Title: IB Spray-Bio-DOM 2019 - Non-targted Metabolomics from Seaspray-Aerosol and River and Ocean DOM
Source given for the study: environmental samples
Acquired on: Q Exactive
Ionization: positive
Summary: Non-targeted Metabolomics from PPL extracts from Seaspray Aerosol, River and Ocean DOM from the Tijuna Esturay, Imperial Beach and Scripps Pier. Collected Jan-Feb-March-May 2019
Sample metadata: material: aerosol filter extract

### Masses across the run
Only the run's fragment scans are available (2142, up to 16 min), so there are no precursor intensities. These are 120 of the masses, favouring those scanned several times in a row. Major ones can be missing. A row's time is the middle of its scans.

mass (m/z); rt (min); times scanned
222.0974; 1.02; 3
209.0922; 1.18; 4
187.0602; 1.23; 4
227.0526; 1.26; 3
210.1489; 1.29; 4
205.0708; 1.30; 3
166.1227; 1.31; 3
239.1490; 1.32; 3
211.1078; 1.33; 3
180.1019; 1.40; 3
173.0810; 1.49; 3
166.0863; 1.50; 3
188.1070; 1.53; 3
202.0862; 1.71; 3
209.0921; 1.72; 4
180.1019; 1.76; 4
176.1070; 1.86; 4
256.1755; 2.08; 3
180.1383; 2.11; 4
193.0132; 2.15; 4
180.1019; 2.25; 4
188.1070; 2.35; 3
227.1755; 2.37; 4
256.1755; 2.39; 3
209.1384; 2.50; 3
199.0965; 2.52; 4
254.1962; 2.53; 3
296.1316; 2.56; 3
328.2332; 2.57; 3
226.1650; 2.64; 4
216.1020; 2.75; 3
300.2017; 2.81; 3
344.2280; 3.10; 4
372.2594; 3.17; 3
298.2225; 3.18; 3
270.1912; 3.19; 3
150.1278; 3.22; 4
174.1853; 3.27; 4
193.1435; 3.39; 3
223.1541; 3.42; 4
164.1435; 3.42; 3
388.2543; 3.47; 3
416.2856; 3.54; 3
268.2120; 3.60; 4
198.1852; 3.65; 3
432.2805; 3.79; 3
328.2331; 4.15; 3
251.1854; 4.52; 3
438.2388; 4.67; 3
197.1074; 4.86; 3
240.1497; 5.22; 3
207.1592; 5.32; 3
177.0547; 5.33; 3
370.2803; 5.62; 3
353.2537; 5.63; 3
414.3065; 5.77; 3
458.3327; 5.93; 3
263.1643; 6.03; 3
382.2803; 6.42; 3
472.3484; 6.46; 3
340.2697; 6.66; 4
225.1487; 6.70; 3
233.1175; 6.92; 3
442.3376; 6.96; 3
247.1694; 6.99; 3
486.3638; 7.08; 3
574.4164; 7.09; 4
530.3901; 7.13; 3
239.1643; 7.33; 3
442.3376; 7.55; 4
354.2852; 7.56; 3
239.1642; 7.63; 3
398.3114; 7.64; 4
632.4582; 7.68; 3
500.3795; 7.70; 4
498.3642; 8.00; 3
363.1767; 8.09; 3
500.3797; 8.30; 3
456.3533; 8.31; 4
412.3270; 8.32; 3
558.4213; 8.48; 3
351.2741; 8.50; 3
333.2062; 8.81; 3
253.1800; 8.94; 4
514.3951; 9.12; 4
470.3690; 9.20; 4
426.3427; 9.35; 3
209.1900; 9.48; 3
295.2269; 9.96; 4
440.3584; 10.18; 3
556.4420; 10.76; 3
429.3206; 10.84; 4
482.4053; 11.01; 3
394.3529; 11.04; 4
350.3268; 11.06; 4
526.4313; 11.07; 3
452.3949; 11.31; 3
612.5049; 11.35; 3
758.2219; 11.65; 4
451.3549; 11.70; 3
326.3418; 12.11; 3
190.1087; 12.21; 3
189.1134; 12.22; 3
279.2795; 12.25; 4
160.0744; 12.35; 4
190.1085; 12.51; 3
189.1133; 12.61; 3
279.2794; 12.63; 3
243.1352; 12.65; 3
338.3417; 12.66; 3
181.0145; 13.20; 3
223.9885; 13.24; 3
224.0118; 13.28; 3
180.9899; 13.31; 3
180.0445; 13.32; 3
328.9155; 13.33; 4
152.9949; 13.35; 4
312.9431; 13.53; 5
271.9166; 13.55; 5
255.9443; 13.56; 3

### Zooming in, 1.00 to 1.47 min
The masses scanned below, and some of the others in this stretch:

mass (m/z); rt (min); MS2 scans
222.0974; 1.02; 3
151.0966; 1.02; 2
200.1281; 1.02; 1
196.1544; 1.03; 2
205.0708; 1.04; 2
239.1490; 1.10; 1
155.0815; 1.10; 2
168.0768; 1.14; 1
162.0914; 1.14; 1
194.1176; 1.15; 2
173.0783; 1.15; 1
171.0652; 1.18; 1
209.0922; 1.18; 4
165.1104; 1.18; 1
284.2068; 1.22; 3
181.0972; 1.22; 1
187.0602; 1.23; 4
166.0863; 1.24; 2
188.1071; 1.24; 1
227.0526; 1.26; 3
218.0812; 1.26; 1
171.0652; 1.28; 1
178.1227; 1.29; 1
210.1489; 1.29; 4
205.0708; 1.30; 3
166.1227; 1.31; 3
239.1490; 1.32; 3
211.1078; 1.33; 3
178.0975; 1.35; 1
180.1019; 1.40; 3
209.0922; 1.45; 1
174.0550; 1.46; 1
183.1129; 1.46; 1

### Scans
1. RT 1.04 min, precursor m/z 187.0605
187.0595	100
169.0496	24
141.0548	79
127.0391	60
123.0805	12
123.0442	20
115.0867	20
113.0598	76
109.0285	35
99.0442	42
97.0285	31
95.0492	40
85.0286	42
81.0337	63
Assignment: Composition C8H11O5+; not identified further. Estimated probability 0.99.
Annotated peaks: 187.0595 = C8H11O5+ (precursor) | 169.0496 = C8H9O4+ (H2O lost) | 141.0548 = C7H9O3+ (CH2O2 lost) | 127.0391 = C6H7O3+ (C2H4O2 lost) | 123.0442 = C7H7O2+ (CH2O2 + H2O lost) | 113.0598 = C6H9O2+ (C2H2O3 lost) | 109.0285 = C6H5O2+ (C2H6O3 lost) | 99.0442 = C5H7O2+ (C3H4O3 lost) | 97.0285 = C5H5O2+ (C3H6O3 lost) | 95.0492 = C6H7O+ (C2H4O4 lost) | 85.0286 = C4H5O2+ | 81.0337 = C5H5O+

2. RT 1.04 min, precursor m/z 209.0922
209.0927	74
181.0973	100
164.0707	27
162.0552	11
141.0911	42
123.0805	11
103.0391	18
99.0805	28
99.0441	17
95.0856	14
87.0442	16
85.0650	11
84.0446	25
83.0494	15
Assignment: Composition C10H13N2O3+; not identified further. Estimated probability 0.99.
Annotated peaks: 209.0927 = C10H13N2O3+ (precursor) | 181.0973 = C9H13N2O2+ (CO lost) | 164.0707 = C9H10NO2+ (CH3NO lost) | 162.0552 = C9H8NO2+ (CH5NO lost) | 141.0911 = C8H13O2+ (C2N2O lost) | 123.0805 = C8H11O+ (C2H2N2O2 lost) | 103.0391 = C4H7O3+ | 99.0805 = C6H11O+ | 99.0441 = C5H7O2+ | 95.0856 = C7H11+ | 87.0442 = C4H7O2+ | 85.0650 = C5H9O+ | 84.0446 = C4H6NO+ | 83.0494 = C5H7O+

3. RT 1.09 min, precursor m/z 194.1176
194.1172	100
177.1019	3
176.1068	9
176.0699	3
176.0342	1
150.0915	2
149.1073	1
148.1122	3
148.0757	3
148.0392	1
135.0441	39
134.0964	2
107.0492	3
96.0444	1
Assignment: Ion C11H16NO2+, likely [M+H]+ of C11H15NO2; structure open. Estimated probability 0.84.
Annotated peaks: 194.1172 = C11H16NO2+ (precursor) | 176.1068 = C11H14NO+ (H2O lost) | 150.0915 = C9H12NO+ (C2H4O lost) | 148.1122 = C10H14N+ (CH2O2 lost) | 148.0757 = C9H10NO+ (C2H6O lost) | 135.0441 = C8H7O2+ (C3H9N lost) | 134.0964 = C9H12N+ (C2H4O2 lost) | 107.0492 = C7H7O+ (C4H9NO lost)
Structure candidates for C11H15NO2 [M+H]+, most likely first: 2-phenyl-2-(propylamino)acetic acid, CCCNC(C(=O)O)c1ccccc1, p=0.13 | 2-phenyl-2-(trimethylazaniumyl)acetate, C[N+](C)(C)C(C(=O)[O-])c1ccccc1, p=0.07 | not listed, p=0.80

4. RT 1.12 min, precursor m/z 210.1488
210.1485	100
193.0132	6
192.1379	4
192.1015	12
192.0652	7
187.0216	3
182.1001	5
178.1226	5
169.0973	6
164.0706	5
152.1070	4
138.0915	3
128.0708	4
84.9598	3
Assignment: Best ion formula, uncertain: C12H20NO2+.

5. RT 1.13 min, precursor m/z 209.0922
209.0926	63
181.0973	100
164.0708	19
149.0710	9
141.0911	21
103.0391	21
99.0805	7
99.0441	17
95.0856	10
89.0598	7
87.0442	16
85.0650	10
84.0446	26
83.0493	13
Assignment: Composition C10H13N2O3+; not identified further. Estimated probability 0.97.
Annotated peaks: 209.0926 = C10H13N2O3+ (precursor) | 181.0973 = C9H13N2O2+ (CO lost) | 164.0708 = C9H10NO2+ (CH3NO lost) | 149.0710 = C8H9N2O+ (C2H4O2 lost) | 141.0911 = C8H13O2+ (C2N2O lost) | 103.0391 = C4H7O3+ | 99.0805 = C6H11O+ | 99.0441 = C5H7O2+ | 95.0856 = C7H11+ | 89.0598 = C4H9O2+ | 87.0442 = C4H7O2+ | 85.0650 = C5H9O+ | 84.0446 = C4H6NO+ | 83.0493 = C5H7O+

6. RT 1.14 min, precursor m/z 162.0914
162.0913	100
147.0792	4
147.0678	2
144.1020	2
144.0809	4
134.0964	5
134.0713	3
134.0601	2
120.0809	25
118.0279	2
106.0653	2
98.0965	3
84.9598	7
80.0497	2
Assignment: Composition C10H12NO+; not identified further. Estimated probability 0.99.
Annotated peaks: 162.0913 = C10H12NO+ (precursor) | 144.0809 = C10H10N+ (H2O lost) | 134.0964 = C9H12N+ (CO lost) | 134.0601 = C8H8NO+ (C2H4 lost) | 120.0809 = C8H10N+ (C2H2O lost) | 118.0279 = C7H4NO+ (C3H8 lost) | 106.0653 = C7H8N+ (C3H4O lost) | 80.0497 = C5H6N+ (C5H6O lost)

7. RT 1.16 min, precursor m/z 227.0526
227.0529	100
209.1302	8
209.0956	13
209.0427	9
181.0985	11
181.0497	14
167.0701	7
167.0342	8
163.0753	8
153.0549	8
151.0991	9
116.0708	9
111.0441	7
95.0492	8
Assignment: Best ion formula, uncertain: C8H12NaO6+. Estimated probability 0.65.
Annotated peaks: 227.0529 = C8H12NaO6+ (precursor) | 209.0427 = C8H10NaO5+ (H2O lost) | 167.0342 = C8H7O4+ | 153.0549 = C8H9O3+ | 111.0441 = C6H7O2+ | 95.0492 = C6H7O+

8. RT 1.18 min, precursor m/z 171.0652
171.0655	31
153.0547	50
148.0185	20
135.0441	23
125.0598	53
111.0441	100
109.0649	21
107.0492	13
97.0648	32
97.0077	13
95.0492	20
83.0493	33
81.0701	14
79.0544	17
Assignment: Composition C8H11O4+; not identified further. Estimated probability 1.00.
Annotated peaks: 171.0655 = C8H11O4+ (precursor) | 153.0547 = C8H9O3+ (H2O lost) | 135.0441 = C8H7O2+ (2 H2O lost) | 125.0598 = C7H9O2+ (CH2O2 lost) | 111.0441 = C6H7O2+ (C2H4O2 lost) | 109.0649 = C7H9O+ (CH2O3 lost) | 107.0492 = C7H7O+ (CH2O2 + H2O lost) | 97.0648 = C6H9O+ (C2H2O3 lost) | 95.0492 = C6H7O+ (C2H4O3 lost) | 83.0493 = C5H7O+ (C3H4O3 lost) | 81.0701 = C6H9+ (C2H2O4 lost) | 79.0544 = C6H7+ (C2H4O4 lost)

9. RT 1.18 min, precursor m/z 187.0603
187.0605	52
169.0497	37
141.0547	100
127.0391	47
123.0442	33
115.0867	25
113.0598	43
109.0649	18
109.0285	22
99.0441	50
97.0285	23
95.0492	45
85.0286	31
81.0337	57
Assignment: Composition C8H11O5+; not identified further. Estimated probability 0.99.
Annotated peaks: 187.0605 = C8H11O5+ (precursor) | 169.0497 = C8H9O4+ (H2O lost) | 141.0547 = C7H9O3+ (CH2O2 lost) | 127.0391 = C6H7O3+ (C2H4O2 lost) | 123.0442 = C7H7O2+ (CH2O2 + H2O lost) | 113.0598 = C6H9O2+ (C2H2O3 lost) | 109.0649 = C7H9O+ (CH2O4 lost) | 109.0285 = C6H5O2+ (C2H6O3 lost) | 99.0441 = C5H7O2+ (C3H4O3 lost) | 97.0285 = C5H5O2+ (C3H6O3 lost) | 95.0492 = C6H7O+ (C2H4O4 lost) | 85.0286 = C4H5O2+ | 81.0337 = C5H5O+

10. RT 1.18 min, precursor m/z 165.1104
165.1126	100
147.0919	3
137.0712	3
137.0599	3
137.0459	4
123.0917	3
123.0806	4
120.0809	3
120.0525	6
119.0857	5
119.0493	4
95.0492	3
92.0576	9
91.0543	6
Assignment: Mass differences fit C2H7N to 120.0525. No formula scored well. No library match.

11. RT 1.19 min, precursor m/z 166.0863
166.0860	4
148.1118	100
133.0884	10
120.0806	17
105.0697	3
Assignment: Composition C9H12NO2+; not identified further. Some main peaks are unassigned, so the spectrum may be mixed.

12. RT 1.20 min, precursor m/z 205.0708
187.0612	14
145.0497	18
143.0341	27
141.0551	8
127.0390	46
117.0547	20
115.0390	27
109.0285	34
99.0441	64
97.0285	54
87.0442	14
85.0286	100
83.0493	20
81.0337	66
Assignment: Composition C8H13O6+; not identified further. Estimated probability 1.00.
Annotated peaks: 187.0612 = C8H11O5+ (H2O lost) | 145.0497 = C6H9O4+ (C2H4O2 lost) | 143.0341 = C6H7O4+ (C2H6O2 lost) | 141.0551 = C7H9O3+ (CH2O2 + H2O lost) | 127.0390 = C6H7O3+ (C2H6O3 lost) | 117.0547 = C5H9O3+ (C3H4O3 lost) | 115.0390 = C5H7O3+ (C3H6O3 lost) | 109.0285 = C6H5O2+ | 99.0441 = C5H7O2+ | 97.0285 = C5H5O2+ | 87.0442 = C4H7O2+ | 85.0286 = C4H5O2+ | 83.0493 = C5H7O+ | 81.0337 = C5H5O+

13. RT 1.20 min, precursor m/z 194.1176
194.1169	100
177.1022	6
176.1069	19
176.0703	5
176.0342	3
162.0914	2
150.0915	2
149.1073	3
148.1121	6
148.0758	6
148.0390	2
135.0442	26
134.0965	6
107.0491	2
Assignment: Composition C11H16NO2+; not identified further. A better scan would help confirm this. Estimated probability 0.96.
Annotated peaks: 194.1169 = C11H16NO2+ (precursor) | 176.1069 = C11H14NO+ (H2O lost) | 162.0914 = C10H12NO+ (CH4O lost) | 150.0915 = C9H12NO+ (C2H4O lost) | 148.1121 = C10H14N+ (CH2O2 lost) | 148.0758 = C9H10NO+ (C2H6O lost) | 135.0442 = C8H7O2+ (C3H9N lost) | 134.0965 = C9H12N+ (C2H4O2 lost) | 107.0491 = C7H7O+ (C4H9NO lost)

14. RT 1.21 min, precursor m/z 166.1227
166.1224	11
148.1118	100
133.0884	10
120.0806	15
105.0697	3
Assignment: Composition C10H16NO+; not identified further. Estimated probability 1.00.
Annotated peaks: 166.1224 = C10H16NO+ (precursor) | 148.1118 = C10H14N+ (H2O lost) | 120.0806 = C8H10N+ (C2H6O lost)

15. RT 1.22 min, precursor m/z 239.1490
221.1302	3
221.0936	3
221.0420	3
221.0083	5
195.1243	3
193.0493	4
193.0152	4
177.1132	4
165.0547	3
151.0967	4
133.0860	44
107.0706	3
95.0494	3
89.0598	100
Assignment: [M+H]+ of C10H22O6; a weak lead is pentaethylene glycol, OCCOCCOCCOCCOCCO or something close to it. Estimated probability 0.58.
Annotated peaks: 133.0860 = C6H13O3+ | 89.0598 = C4H9O2+
Structure candidates for C10H22O6 [M+H]+, most likely first: pentaethylene glycol, OCCOCCOCCOCCOCCO, p=0.43 | not listed, p=0.57

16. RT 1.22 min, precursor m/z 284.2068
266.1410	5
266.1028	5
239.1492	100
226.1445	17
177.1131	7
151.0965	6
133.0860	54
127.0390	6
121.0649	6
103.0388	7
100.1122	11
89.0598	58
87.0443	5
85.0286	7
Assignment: Ion C12H30NO6+, likely [M+NH4]+ of C12H26O6; structure open. Estimated probability 0.83.
Annotated peaks: 239.1492 = C10H23O6+ (C2H7N lost) | 151.0965 = C6H15O4+ | 133.0860 = C6H13O3+ | 127.0390 = C6H7O3+ | 121.0649 = C8H9O+ | 103.0388 = C4H7O3+ | 89.0598 = C4H9O2+ | 87.0443 = C4H7O2+ | 85.0286 = C4H5O2+

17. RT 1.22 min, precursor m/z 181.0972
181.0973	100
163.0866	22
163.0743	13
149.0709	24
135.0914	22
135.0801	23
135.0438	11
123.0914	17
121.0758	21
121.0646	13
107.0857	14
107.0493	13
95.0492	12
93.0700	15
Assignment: Composition C9H13N2O2+; not identified further. Estimated probability 0.93.
Annotated peaks: 181.0973 = C9H13N2O2+ (precursor) | 163.0866 = C9H11N2O+ (H2O lost) | 149.0709 = C8H9N2O+ (CH4O lost) | 135.0914 = C8H11N2+ (CH2O2 lost) | 135.0438 = C8H7O2+ (CH6N2 lost) | 123.0914 = C7H11N2+ (C2H2O2 lost) | 121.0758 = C7H9N2+ (C2H4O2 lost) | 121.0646 = C8H9O+ (CH4N2O lost) | 107.0857 = C8H11+ (CH2N2O2 lost) | 107.0493 = C7H7O+ (C2H6N2O lost) | 95.0492 = C6H7O+ (C3H6N2O lost) | 93.0700 = C7H9+ (C2H4N2O2 lost)

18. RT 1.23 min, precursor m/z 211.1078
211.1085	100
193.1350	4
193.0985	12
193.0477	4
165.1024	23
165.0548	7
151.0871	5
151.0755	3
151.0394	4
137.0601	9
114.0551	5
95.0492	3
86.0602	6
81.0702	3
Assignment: Composition C10H15N2O3+; not identified further. Estimated probability 0.99.
Annotated peaks: 211.1085 = C10H15N2O3+ (precursor) | 165.1024 = C9H13N2O+ (CH2O2 lost) | 165.0548 = C9H9O3+ (CH6N2 lost) | 151.0871 = C8H11N2O+ (C2H4O2 lost) | 151.0755 = C9H11O2+ (CH4N2O lost) | 151.0394 = C8H7O3+ (C2H8N2 lost) | 137.0601 = C8H9O2+ (C2H6N2O lost) | 114.0551 = C5H8NO2+ (C5H7NO lost) | 95.0492 = C6H7O+ | 86.0602 = C4H8NO+ | 81.0702 = C6H9+

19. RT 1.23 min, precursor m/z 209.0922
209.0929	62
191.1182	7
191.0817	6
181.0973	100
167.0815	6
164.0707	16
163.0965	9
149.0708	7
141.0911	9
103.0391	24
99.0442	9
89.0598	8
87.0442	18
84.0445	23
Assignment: Composition C10H13N2O3+; not identified further. Estimated probability 0.98.
Annotated peaks: 209.0929 = C10H13N2O3+ (precursor) | 191.0817 = C10H11N2O2+ (H2O lost) | 181.0973 = C9H13N2O2+ (CO lost) | 167.0815 = C8H11N2O2+ (C2H2O lost) | 164.0707 = C9H10NO2+ (CH3NO lost) | 149.0708 = C8H9N2O+ (C2H4O2 lost) | 141.0911 = C8H13O2+ (C2N2O lost) | 103.0391 = C4H7O3+ | 99.0442 = C5H7O2+ | 89.0598 = C4H9O2+ | 87.0442 = C4H7O2+ | 84.0445 = C4H6NO+

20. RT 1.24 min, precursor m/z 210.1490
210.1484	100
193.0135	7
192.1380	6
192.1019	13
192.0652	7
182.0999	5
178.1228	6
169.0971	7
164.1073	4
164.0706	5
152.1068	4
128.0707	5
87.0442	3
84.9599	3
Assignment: Best ion formula, uncertain: C12H20NO2+.

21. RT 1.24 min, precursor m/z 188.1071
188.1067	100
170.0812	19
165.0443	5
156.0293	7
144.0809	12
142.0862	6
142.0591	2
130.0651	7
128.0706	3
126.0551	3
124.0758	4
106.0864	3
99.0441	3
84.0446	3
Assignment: Best ion formula, uncertain: C12H14NO+.

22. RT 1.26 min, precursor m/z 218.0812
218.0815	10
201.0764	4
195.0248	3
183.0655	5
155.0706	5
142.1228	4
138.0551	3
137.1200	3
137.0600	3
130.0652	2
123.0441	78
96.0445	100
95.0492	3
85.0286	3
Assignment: Composition C12H12NO3+; not identified further. Estimated probability 1.00.
Annotated peaks: 218.0815 = C12H12NO3+ (precursor) | 123.0441 = C7H7O2+ (C5H5NO lost) | 96.0445 = C5H6NO+

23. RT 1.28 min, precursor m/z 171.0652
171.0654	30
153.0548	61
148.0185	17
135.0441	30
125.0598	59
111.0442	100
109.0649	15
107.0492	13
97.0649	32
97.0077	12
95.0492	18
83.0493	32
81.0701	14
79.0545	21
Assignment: Composition C8H11O4+; not identified further. Estimated probability 1.00.
Annotated peaks: 171.0654 = C8H11O4+ (precursor) | 153.0548 = C8H9O3+ (H2O lost) | 135.0441 = C8H7O2+ (2 H2O lost) | 125.0598 = C7H9O2+ (CH2O2 lost) | 111.0442 = C6H7O2+ (C2H4O2 lost) | 109.0649 = C7H9O+ (CH2O3 lost) | 107.0492 = C7H7O+ (CH2O2 + H2O lost) | 97.0649 = C6H9O+ (C2H2O3 lost) | 95.0492 = C6H7O+ (C2H4O3 lost) | 83.0493 = C5H7O+ (C3H4O3 lost) | 81.0701 = C6H9+ (C2H2O4 lost) | 79.0545 = C6H7+ (C2H4O4 lost)

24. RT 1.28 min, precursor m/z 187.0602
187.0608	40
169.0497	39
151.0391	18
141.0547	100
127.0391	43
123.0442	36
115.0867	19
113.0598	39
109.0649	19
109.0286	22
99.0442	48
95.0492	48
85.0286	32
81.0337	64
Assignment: Composition C8H11O5+; not identified further. Estimated probability 0.99.
Annotated peaks: 187.0608 = C8H11O5+ (precursor) | 169.0497 = C8H9O4+ (H2O lost) | 151.0391 = C8H7O3+ (2 H2O lost) | 141.0547 = C7H9O3+ (CH2O2 lost) | 127.0391 = C6H7O3+ (C2H4O2 lost) | 123.0442 = C7H7O2+ (CH2O2 + H2O lost) | 113.0598 = C6H9O2+ (C2H2O3 lost) | 109.0649 = C7H9O+ (CH2O4 lost) | 109.0286 = C6H5O2+ (C2H6O3 lost) | 99.0442 = C5H7O2+ (C3H4O3 lost) | 95.0492 = C6H7O+ (C2H4O4 lost) | 85.0286 = C4H5O2+ | 81.0337 = C5H5O+

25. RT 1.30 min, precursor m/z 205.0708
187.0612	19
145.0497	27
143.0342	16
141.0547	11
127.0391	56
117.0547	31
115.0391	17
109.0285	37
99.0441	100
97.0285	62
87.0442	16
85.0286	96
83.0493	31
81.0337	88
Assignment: Composition C8H13O6+; not identified further. Estimated probability 1.00.
Annotated peaks: 145.0497 = C6H9O4+ (C2H4O2 lost) | 143.0342 = C6H7O4+ (C2H6O2 lost) | 141.0547 = C7H9O3+ (CH2O2 + H2O lost) | 127.0391 = C6H7O3+ (C2H6O3 lost) | 117.0547 = C5H9O3+ (C3H4O3 lost) | 115.0391 = C5H7O3+ (C3H6O3 lost) | 109.0285 = C6H5O2+ | 99.0441 = C5H7O2+ | 97.0285 = C5H5O2+ | 87.0442 = C4H7O2+ | 85.0286 = C4H5O2+ | 83.0493 = C5H7O+ | 81.0337 = C5H5O+

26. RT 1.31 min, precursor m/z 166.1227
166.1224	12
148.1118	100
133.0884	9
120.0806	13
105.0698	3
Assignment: Composition C10H16NO+; not identified further. Estimated probability 1.00.
Annotated peaks: 166.1224 = C10H16NO+ (precursor) | 148.1118 = C10H14N+ (H2O lost) | 120.0806 = C8H10N+ (C2H6O lost)

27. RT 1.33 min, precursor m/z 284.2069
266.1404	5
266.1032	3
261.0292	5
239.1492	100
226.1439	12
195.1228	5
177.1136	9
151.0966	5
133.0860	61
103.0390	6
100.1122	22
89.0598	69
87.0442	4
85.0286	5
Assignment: Composition C12H30NO6+; not identified further. Estimated probability 0.91.
Annotated peaks: 239.1492 = C10H23O6+ (C2H7N lost) | 195.1228 = C8H19O5+ (C4H11NO lost) | 151.0966 = C6H15O4+ | 133.0860 = C6H13O3+ | 103.0390 = C4H7O3+ | 89.0598 = C4H9O2+ | 87.0442 = C4H7O2+ | 85.0286 = C4H5O2+

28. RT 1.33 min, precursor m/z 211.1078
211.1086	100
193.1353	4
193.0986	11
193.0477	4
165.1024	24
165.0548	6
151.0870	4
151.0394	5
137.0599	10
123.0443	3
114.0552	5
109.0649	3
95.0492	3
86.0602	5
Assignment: Composition C10H15N2O3+; not identified further. Estimated probability 0.99.
Annotated peaks: 211.1086 = C10H15N2O3+ (precursor) | 165.1024 = C9H13N2O+ (CH2O2 lost) | 165.0548 = C9H9O3+ (CH6N2 lost) | 151.0870 = C8H11N2O+ (C2H4O2 lost) | 151.0394 = C8H7O3+ (C2H8N2 lost) | 137.0599 = C8H9O2+ (C2H6N2O lost) | 123.0443 = C7H7O2+ (C3H8N2O lost) | 114.0552 = C5H8NO2+ (C5H7NO lost) | 109.0649 = C7H9O+ | 95.0492 = C6H7O+ | 86.0602 = C4H8NO+

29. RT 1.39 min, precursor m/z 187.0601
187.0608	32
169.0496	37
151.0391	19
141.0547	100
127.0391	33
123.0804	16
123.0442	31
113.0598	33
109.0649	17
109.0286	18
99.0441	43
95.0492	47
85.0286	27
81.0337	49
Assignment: Composition C8H11O5+; not identified further. Estimated probability 0.99.
Annotated peaks: 187.0608 = C8H11O5+ (precursor) | 169.0496 = C8H9O4+ (H2O lost) | 151.0391 = C8H7O3+ (2 H2O lost) | 141.0547 = C7H9O3+ (CH2O2 lost) | 127.0391 = C6H7O3+ (C2H4O2 lost) | 123.0442 = C7H7O2+ (CH2O2 + H2O lost) | 113.0598 = C6H9O2+ (C2H2O3 lost) | 109.0649 = C7H9O+ (CH2O4 lost) | 109.0286 = C6H5O2+ (C2H6O3 lost) | 99.0441 = C5H7O2+ (C3H4O3 lost) | 95.0492 = C6H7O+ (C2H4O4 lost) | 85.0286 = C4H5O2+ | 81.0337 = C5H5O+

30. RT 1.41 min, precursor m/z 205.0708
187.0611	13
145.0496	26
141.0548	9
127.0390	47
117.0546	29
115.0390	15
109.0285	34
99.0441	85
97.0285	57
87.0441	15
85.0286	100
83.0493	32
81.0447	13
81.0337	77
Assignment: Composition C8H13O6+; not identified further. Estimated probability 1.00.
Annotated peaks: 187.0611 = C8H11O5+ (H2O lost) | 145.0496 = C6H9O4+ (C2H4O2 lost) | 141.0548 = C7H9O3+ (CH2O2 + H2O lost) | 127.0390 = C6H7O3+ (C2H6O3 lost) | 117.0546 = C5H9O3+ (C3H4O3 lost) | 115.0390 = C5H7O3+ (C3H6O3 lost) | 109.0285 = C6H5O2+ | 99.0441 = C5H7O2+ | 97.0285 = C5H5O2+ | 87.0441 = C4H7O2+ | 85.0286 = C4H5O2+ | 83.0493 = C5H7O+ | 81.0337 = C5H5O+

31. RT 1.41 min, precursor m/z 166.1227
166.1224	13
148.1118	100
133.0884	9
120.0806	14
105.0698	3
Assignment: Composition C10H16NO+; not identified further. Estimated probability 1.00.
Annotated peaks: 166.1224 = C10H16NO+ (precursor) | 148.1118 = C10H14N+ (H2O lost) | 120.0806 = C8H10N+ (C2H6O lost)

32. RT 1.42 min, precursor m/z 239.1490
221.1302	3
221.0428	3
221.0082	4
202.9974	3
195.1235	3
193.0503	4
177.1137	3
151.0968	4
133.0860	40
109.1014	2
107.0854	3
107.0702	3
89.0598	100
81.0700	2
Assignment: Composition C10H23O6+; not identified further. Possibly formed in the source. Estimated probability 0.99.
Annotated peaks: 133.0860 = C6H13O3+ | 89.0598 = C4H9O2+

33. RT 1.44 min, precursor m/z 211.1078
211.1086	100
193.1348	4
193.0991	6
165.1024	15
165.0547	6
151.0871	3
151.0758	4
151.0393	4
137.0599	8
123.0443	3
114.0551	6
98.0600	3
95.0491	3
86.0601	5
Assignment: Composition C10H15N2O3+; not identified further. Estimated probability 0.99.
Annotated peaks: 211.1086 = C10H15N2O3+ (precursor) | 165.1024 = C9H13N2O+ (CH2O2 lost) | 165.0547 = C9H9O3+ (CH6N2 lost) | 151.0871 = C8H11N2O+ (C2H4O2 lost) | 151.0758 = C9H11O2+ (CH4N2O lost) | 151.0393 = C8H7O3+ (C2H8N2 lost) | 137.0599 = C8H9O2+ (C2H6N2O lost) | 123.0443 = C7H7O2+ (C3H8N2O lost) | 114.0551 = C5H8NO2+ (C5H7NO lost) | 98.0600 = C5H8NO+ | 95.0491 = C6H7O+ | 86.0601 = C4H8NO+

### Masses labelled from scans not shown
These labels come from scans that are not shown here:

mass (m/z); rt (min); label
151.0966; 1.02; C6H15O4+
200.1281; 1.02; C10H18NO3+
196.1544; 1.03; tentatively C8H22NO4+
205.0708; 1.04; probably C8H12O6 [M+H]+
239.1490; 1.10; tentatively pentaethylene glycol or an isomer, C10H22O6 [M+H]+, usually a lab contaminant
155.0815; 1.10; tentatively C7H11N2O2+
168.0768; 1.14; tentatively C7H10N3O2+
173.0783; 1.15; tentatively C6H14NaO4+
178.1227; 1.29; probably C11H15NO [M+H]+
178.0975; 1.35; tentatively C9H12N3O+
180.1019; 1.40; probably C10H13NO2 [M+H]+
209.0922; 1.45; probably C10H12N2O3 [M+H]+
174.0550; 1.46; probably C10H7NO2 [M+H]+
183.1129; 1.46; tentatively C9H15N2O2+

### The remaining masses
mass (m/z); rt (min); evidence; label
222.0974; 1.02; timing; probably [M+NH4]+ of the molecule that gives 205.0708 (C8H12O6)
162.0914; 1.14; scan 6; C10H12NO+
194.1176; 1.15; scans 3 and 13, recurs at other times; probably C11H15NO2 [M+H]+ (perhaps background, or a peak's tail)
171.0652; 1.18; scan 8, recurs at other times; C8H11O4+ (perhaps background, or a peak's tail)
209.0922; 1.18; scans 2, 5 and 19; C10H13N2O3+
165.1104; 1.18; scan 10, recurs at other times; no label (perhaps background, or a peak's tail)
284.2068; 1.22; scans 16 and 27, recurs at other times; probably C12H26O6 [M+NH4]+ (perhaps background, or a peak's tail)
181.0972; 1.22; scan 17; C9H13N2O2+
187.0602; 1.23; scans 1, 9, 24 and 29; C8H11O5+
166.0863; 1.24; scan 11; probably C9H12NO2+ (the spectrum may be mixed)
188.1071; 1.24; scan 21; tentatively C12H14NO+
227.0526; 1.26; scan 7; tentatively C8H12NaO6+
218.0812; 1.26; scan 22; C12H12NO3+
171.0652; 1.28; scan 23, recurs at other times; C8H11O4+ (perhaps background, or a peak's tail)
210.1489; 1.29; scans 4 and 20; tentatively C12H20NO2+
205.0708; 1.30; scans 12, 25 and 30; C8H13O6+
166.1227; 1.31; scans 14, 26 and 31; C10H16NO+
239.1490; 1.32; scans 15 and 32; tentatively pentaethylene glycol or an isomer, C10H22O6 [M+H]+, usually a lab contaminant
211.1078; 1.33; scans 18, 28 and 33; C10H15N2O3+

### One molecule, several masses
- At 1.04 min, 2 masses probably come from one molecule, C8H12O6: 205.0708 [M+H]+ and 222.0974 [M+NH4]+.